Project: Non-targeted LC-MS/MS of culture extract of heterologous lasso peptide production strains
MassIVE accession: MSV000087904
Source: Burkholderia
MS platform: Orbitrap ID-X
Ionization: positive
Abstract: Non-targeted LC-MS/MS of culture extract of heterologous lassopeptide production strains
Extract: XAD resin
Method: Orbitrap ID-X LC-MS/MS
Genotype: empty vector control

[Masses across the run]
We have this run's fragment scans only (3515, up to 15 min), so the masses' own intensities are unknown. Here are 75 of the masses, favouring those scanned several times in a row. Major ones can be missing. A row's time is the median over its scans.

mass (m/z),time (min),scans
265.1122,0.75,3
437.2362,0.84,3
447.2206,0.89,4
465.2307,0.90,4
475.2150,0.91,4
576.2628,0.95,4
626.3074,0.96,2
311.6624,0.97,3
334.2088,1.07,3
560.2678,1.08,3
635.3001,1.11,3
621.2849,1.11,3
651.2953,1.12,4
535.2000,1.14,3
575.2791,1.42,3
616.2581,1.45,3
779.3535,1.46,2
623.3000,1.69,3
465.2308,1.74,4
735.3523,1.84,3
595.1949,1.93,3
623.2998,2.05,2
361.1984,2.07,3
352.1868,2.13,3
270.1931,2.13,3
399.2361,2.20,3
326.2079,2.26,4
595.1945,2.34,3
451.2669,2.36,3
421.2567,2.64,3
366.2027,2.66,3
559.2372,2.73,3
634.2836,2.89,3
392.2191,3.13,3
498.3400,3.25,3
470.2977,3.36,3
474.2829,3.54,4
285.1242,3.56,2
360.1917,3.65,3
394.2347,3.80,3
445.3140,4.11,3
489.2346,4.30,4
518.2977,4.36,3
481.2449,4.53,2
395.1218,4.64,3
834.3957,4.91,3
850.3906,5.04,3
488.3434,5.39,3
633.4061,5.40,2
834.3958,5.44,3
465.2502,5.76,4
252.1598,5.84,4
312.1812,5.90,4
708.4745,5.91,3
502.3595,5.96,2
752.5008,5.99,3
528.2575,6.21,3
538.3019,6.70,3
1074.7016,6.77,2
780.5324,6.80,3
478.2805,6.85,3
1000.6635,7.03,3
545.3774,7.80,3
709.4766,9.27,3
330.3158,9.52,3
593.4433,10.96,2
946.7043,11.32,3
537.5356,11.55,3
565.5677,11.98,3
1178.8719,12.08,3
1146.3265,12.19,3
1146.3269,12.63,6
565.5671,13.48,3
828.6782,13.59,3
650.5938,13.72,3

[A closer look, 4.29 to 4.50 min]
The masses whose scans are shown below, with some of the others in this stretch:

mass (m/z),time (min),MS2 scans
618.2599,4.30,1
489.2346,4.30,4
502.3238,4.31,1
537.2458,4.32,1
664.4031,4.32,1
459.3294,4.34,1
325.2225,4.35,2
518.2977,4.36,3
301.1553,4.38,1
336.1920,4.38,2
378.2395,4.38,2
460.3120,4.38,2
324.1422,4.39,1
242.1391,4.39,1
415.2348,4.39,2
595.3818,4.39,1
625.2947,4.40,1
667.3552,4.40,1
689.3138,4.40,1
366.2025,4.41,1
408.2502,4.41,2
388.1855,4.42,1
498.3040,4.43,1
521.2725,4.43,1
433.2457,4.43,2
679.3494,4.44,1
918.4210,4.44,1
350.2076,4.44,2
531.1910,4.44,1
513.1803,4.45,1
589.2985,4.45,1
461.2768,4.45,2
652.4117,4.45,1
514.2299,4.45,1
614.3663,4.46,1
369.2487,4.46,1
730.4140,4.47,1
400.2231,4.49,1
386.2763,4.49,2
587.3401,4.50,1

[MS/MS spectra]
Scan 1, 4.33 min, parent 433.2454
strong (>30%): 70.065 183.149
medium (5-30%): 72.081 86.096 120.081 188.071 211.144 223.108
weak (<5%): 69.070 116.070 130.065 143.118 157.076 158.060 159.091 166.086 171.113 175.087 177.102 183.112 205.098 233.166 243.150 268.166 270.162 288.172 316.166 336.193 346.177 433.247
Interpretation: Likely formula C22H32N4O5 ([M+H]+, ion C22H33N4O5+).
Fragment ions:
  433.247 precursor
  268.166 C13H22N3O3+
  223.108 C11H15N2O3+
  211.144 C11H19N2O2+
  188.071 C11H10NO2+
  183.149 C10H19N2O+
  166.086 C9H12NO2+
  120.081 C8H10N+
  86.096 C5H12N+
  72.081 C4H10N+
  70.065 C4H8N+

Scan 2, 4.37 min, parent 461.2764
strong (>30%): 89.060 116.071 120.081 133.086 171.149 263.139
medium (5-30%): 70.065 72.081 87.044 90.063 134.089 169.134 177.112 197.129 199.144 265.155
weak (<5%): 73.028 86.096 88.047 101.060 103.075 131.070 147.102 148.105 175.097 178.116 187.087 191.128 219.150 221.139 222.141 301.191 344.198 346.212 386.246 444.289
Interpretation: Likely formula C24H36N4O5 ([M+H]+, ion C24H37N4O5+).
Fragment ions:
  265.155 C14H21N2O3+
  263.139 C14H19N2O3+
  199.144 C10H19N2O2+
  197.129 C10H17N2O2+
  171.149 C9H19N2O+
  169.134 C9H17N2O+
  147.102 C7H15O3+
  120.081 C8H10N+
  116.071 C5H10NO2+
  103.075 C5H11O2+
  87.044 C4H7O2+
  72.081 C4H10N+
  70.065 C4H8N+

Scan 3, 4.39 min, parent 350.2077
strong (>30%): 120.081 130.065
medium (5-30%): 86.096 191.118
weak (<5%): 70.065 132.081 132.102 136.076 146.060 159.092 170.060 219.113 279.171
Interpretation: [M+H]+ of C18H27N3O4; a weak lead is Ala-Phe-Ile, CCC(C)C(NC(=O)C(Cc1ccccc1)NC(=O)C(C)N)C(=O)O or something close to it.
Fragment ions:
  191.118 C11H15N2O+
  130.065 C9H8N+
  120.081 C8H10N+
  86.096 C5H12N+

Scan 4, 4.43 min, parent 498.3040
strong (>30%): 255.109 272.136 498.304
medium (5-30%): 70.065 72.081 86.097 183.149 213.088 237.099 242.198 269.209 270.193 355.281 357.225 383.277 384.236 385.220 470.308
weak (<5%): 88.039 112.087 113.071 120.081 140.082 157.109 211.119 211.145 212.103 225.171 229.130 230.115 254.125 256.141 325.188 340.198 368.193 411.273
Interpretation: Best ion formula, uncertain: C22H40N7O6+.
Fragment ions:
  498.304 precursor
  470.308 C21H40N7O5+ (loss of CO)
  385.220 C16H29N6O5+
  384.236 C16H30N7O4+
  383.277 C18H35N6O3+
  357.225 C15H29N6O4+
  355.281 C17H35N6O2+
  272.136 C10H18N5O4+
  270.193 C12H24N5O2+
  269.209 C12H25N6O+
  255.109 C10H15N4O4+
  242.198 C11H24N5O+
  237.099 C10H13N4O3+
  212.103 C9H14N3O3+
  183.149 C10H19N2O+
  157.109 C6H13N4O+
  86.097 C5H12N+
  72.081 C4H10N+
  70.065 C4H8N+

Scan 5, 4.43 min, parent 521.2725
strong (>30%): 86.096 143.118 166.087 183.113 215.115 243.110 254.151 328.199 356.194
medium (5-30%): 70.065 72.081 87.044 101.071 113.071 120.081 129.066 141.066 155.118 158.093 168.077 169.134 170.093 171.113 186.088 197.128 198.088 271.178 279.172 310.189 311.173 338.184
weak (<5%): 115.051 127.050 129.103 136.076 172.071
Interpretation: Best ion formula, uncertain: C24H37N6O7+.
Fragment ions:
  328.199 C16H28N2O5+•
  310.189 C16H26N2O4+•
  254.151 C12H20N3O3+
  243.110 C9H15N4O4+
  215.115 C8H15N4O3+
  198.088 C8H12N3O3+
  197.128 C10H17N2O2+
  186.088 C7H12N3O3+
  183.113 C9H15N2O2+
  172.071 C6H10N3O3+
  171.113 C8H15N2O2+
  170.093 C7H12N3O2+
  169.134 C9H17N2O+
  168.077 C7H10N3O2+
  166.087 C9H12NO2+
  158.093 C6H12N3O2+
  155.118 C8H15N2O+
  143.118 C7H15N2O+
  141.066 C6H9N2O2+
  136.076 C8H10NO+
  129.066 C5H9N2O2+
  127.050 C5H7N2O2+
  120.081 C8H10N+
  113.071 C5H9N2O+
  101.071 C4H9N2O+
  87.044 C4H7O2+
  86.096 C5H12N+
  72.081 C4H10N+
  70.065 C4H8N+

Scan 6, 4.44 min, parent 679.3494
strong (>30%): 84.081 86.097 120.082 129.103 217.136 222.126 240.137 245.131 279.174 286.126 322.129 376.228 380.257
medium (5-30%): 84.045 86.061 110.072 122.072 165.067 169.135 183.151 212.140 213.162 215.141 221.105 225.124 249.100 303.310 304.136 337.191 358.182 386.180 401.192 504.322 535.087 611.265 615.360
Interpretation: Low-mass fragments fit 86.097 C5H12N+, 86.061 C4H8NO+, 84.081 C5H10N+, 84.045 C4H6NO+. Possible markers: 86.097 (leucine or isoleucine immonium), 84.081 (lysine or pipecolate immonium). Formula: undetermined. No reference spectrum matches.

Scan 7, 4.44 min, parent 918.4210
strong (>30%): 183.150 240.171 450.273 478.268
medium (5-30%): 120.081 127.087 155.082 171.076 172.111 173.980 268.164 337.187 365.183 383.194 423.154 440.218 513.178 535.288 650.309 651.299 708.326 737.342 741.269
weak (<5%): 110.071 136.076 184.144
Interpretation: Low-mass fragments fit 155.082 C7H11N2O2+, 127.087 C6H11N2O+, 120.081 C8H10N+. Formula: undetermined. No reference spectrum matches.

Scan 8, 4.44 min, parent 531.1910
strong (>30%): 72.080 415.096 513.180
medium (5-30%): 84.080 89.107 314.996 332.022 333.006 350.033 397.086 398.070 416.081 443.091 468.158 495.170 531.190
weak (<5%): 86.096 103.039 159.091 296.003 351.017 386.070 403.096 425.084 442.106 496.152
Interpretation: Mass differences fit H2O to 513.180. Candidate ion formulas, none certain: C23H25F2N8O5+ 0.88; C25H31N4O7S+ 0.11. If right, neutral C23H24F2N8O5, [M+H]+. Assuming C23H25F2N8O5+: fragments: 513.180 C23H23F2N8O4+, 495.170 C23H21F2N8O3+, 468.158 C22H20F2N7O3+, 443.091 C19H13F2N6O5+, 416.081 C18H12F2N5O5+, 415.096 C18H13F2N6O4+, 398.070 C18H10F2N5O4+, 397.086 C18H11F2N6O3+, 350.033 C13H6F2N5O5+, 89.107 C4H13N2+, 84.080 C5H10N+, 72.080 C4H10N+. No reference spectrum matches.

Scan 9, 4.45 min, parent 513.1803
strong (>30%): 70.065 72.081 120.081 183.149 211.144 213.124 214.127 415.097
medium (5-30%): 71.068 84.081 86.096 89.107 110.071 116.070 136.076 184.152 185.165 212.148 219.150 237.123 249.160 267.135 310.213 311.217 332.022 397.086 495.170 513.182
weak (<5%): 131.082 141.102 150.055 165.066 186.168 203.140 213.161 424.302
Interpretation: Low-mass fragments fit 136.076 C8H10NO+, 120.081 C8H10N+, 116.070 C5H10NO2+, 110.071 C5H8N3+, 89.107 C4H13N2+, 86.096 C5H12N+, 84.081 C5H10N+, 72.081 C4H10N+, 70.065 C4H8N+. Possible markers: 120.081 (phenylalanine immonium), 86.096 (leucine or isoleucine immonium), 70.065 (proline immonium). Candidate ion formulas, none certain: C25H29N4O6S+ 0.09. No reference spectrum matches.

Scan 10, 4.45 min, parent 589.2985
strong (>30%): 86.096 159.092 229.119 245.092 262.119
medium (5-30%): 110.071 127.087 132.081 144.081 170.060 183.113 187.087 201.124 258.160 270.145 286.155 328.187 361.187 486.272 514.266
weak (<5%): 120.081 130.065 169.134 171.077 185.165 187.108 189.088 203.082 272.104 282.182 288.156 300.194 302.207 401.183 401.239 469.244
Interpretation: Likely formula C28H40N6O8 ([M+H]+, ion C28H41N6O8+).
Possible structures for C28H40N6O8 [M+H]+ (probability):
  CC(C)C(N)C(=O)NC(CCCCNC(=O)CCC(=O)O)C(=O)NC(Cc1c[nH]c2ccccc12)C(=O)NCC(=O)O (in silico), p=0.08
  CC(N)C(=O)NC(Cc1c[nH]c2ccccc12)C(=O)NC(C(=O)NC(CC(=O)O)C(=O)NC(C(=O)O)C(C)C)C(C)C, p=0.04
  CCC(C)C(NC(=O)C(N)CC(=O)O)C(=O)NC(C(=O)NCC(=O)NC(Cc1c[nH]c2ccccc12)C(=O)O)C(C)C (in silico), p=0.03
  not listed, p=0.85
Fragment ions:
  514.266 C26H36N5O6+ (loss of C2H5NO2)
  486.272 C25H36N5O5+
  328.187 C15H26N3O5+
  302.207 C14H28N3O4+
  286.155 C16H20N3O2+
  270.145 C12H20N3O4+
  262.119 C13H16N3O3+
  258.160 C15H20N3O+
  245.092 C13H13N2O3+
  229.119 C10H17N2O4+
  201.124 C9H17N2O3+
  187.108 C8H15N2O3+
  187.087 C11H11N2O+
  185.165 C10H21N2O+
  183.113 C9H15N2O2+
  170.060 C11H8NO+
  159.092 C10H11N2+
  144.081 C10H10N+
  132.081 C9H10N+
  130.065 C9H8N+
  127.087 C6H11N2O+
  110.071 C5H8N3+
  86.096 C5H12N+

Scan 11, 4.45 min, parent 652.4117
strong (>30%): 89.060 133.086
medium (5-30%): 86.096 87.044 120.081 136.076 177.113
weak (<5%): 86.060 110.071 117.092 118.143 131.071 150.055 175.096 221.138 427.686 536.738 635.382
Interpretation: Best ion formula, uncertain: C28H62NO15+.
Fragment ions:
  221.138 C10H21O5+
  177.113 C8H17O4+
  131.071 C6H11O3+
  89.060 C4H9O2+
  87.044 C4H7O2+

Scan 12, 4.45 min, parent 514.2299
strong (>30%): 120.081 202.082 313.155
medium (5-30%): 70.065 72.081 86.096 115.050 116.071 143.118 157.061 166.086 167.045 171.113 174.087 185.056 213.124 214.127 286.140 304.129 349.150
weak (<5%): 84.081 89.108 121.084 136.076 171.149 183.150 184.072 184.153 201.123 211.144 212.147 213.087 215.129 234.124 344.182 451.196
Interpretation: Likely formula C25H31N5O7 ([M+H]+, ion C25H32N5O7+).
Possible structures for C25H31N5O7 [M+H]+ (probability):
  NC(=O)CC(NC(=O)C(N)CO)C(=O)NC(Cc1ccccc1)C(=O)NC(Cc1ccccc1)C(=O)O (in silico), p=0.10
  NC(=O)CC(N)C(=O)NC(CO)C(=O)NC(Cc1ccccc1)C(=O)NC(Cc1ccccc1)C(=O)O (in silico), p=0.04
  not listed, p=0.86
Fragment ions:
  349.150 C16H21N4O5+
  344.182 C15H26N3O6+
  313.155 C18H21N2O3+
  304.129 C15H18N3O4+
  286.140 C12H20N3O5+
  213.124 C10H17N2O3+
  211.144 C11H19N2O2+
  202.082 C7H12N3O4+
  201.123 C9H17N2O3+
  185.056 C7H9N2O4+
  183.150 C10H19N2O+
  174.087 C6H12N3O3+
  171.113 C8H15N2O2+
  167.045 C7H7N2O3+
  166.086 C9H12NO2+
  157.061 C6H9N2O3+
  143.118 C7H15N2O+
  120.081 C8H10N+
  116.071 C5H10NO2+
  115.050 C4H7N2O2+
  86.096 C5H12N+
  72.081 C4H10N+
  70.065 C4H8N+

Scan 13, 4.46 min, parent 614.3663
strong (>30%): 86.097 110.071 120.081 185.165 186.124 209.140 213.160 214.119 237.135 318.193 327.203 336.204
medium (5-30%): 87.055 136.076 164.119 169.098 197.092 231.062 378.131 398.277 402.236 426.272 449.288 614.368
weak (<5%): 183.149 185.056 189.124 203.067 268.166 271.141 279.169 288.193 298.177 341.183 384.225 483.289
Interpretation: Best ion formula, uncertain: C31H48N7O6+.
Possible structures for C31H47N7O6 [M+H]+ (probability):
  CCC(C)C(NC(=O)C(NC(=O)C(N)Cc1cnc[nH]1)C(C)C)C(=O)NC(Cc1ccccc1)C(=O)NC(C(=O)O)C(C)C (in silico), p=0.11
  not listed, p=0.89
Fragment ions:
  614.368 precursor
  449.288 C22H37N6O4+
  426.272 C20H36N5O5+
  402.236 C17H32N5O6+
  398.277 C19H36N5O4+
  384.225 C17H30N5O5+
  336.204 C16H26N5O3+
  327.203 C15H27N4O4+
  318.193 C16H24N5O2+
  271.141 C11H19N4O4+
  268.166 C13H22N3O3+
  237.135 C11H17N4O2+
  214.119 C9H16N3O3+
  213.160 C11H21N2O2+
  209.140 C10H17N4O+
  197.092 C9H13N2O3+
  189.124 C8H17N2O3+
  186.124 C8H16N3O2+
  185.165 C10H21N2O+
  185.056 C7H9N2O4+
  169.098 C8H13N2O2+
  164.119 C9H14N3+
  136.076 C8H10NO+
  120.081 C8H10N+
  110.071 C5H8N3+
  87.055 C3H7N2O+
  86.097 C5H12N+

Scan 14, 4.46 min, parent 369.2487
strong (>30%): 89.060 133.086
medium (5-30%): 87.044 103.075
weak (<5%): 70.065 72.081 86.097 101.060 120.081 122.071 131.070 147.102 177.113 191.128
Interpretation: Likely formula C17H36O8 ([M+H]+, ion C17H37O8+).
Fragment ions:
  103.075 C5H11O2+
  89.060 C4H9O2+
  87.044 C4H7O2+

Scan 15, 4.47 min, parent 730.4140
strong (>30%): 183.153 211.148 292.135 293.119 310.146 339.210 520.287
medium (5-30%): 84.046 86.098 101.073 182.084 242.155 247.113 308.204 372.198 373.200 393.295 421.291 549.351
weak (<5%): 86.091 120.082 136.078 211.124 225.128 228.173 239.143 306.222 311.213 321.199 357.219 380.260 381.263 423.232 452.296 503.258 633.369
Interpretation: Best ion formula, uncertain: C36H56N7O9+.
Fragment ions:
  549.351 C25H49N4O9+
  520.287 C24H38N7O6+
  421.291 C20H41N2O7+
  381.263 C22H37O5+
  310.146 C8H20N7O6+
  308.204 C10H26N7O4+
  293.119 C22H15N+•
  292.135 C8H18N7O5+
  247.113 C18H15O+
  242.155 C16H20NO+
  211.148 C16H19+

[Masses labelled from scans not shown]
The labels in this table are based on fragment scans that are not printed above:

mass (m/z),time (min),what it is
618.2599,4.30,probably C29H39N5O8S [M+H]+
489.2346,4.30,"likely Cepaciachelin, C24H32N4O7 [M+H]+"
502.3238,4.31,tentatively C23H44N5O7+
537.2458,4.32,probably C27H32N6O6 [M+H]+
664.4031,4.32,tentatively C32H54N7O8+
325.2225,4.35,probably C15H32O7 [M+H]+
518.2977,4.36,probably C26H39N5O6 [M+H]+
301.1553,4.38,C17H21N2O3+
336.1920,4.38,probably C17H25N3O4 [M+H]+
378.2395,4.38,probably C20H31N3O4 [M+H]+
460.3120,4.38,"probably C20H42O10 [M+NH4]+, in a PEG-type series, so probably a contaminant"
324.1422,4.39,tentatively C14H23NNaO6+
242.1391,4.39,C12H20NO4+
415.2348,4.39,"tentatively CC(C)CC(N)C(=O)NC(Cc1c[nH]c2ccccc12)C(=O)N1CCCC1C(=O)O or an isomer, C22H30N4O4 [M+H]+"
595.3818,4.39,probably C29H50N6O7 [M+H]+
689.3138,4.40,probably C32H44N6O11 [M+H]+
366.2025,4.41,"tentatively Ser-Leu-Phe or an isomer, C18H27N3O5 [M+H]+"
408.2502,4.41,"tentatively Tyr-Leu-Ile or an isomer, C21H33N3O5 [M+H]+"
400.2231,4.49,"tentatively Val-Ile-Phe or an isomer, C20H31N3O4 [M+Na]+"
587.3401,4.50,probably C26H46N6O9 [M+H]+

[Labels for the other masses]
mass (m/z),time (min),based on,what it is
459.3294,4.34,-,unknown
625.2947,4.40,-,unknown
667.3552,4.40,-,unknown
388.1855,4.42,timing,probably [M+Na]+ of the molecule that gives 366.2025 (tentatively Ser-Leu-Phe or an isomer)
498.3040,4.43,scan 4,tentatively C22H40N7O6+
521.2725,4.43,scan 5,tentatively C24H37N6O7+
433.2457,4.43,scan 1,probably C22H32N4O5 [M+H]+
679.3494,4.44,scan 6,unknown
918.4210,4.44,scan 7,unknown
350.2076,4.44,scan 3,"tentatively Ala-Phe-Ile or an isomer, C18H27N3O4 [M+H]+"
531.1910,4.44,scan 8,unknown
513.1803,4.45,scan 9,unknown
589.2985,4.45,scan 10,probably C28H40N6O8 [M+H]+
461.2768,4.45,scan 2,probably C24H36N4O5 [M+H]+
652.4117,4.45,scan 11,tentatively C28H62NO15+
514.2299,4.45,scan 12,probably C25H31N5O7 [M+H]+
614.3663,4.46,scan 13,tentatively C31H48N7O6+
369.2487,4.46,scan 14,probably C17H36O8 [M+H]+
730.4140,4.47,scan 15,tentatively C36H56N7O9+
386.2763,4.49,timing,probably [M+NH4]+ of the molecule that gives 369.2487 (C17H36O8)

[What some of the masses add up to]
- At 4.41 min, 2 masses probably come from one molecule, tentatively Ser-Leu-Phe or an isomer (C18H27N3O5): 366.2025 [M+H]+ and 388.1855 [M+Na]+.
- At 4.46 min, 2 masses probably come from one molecule, C17H36O8: 369.2487 [M+H]+ and 386.2763 [M+NH4]+.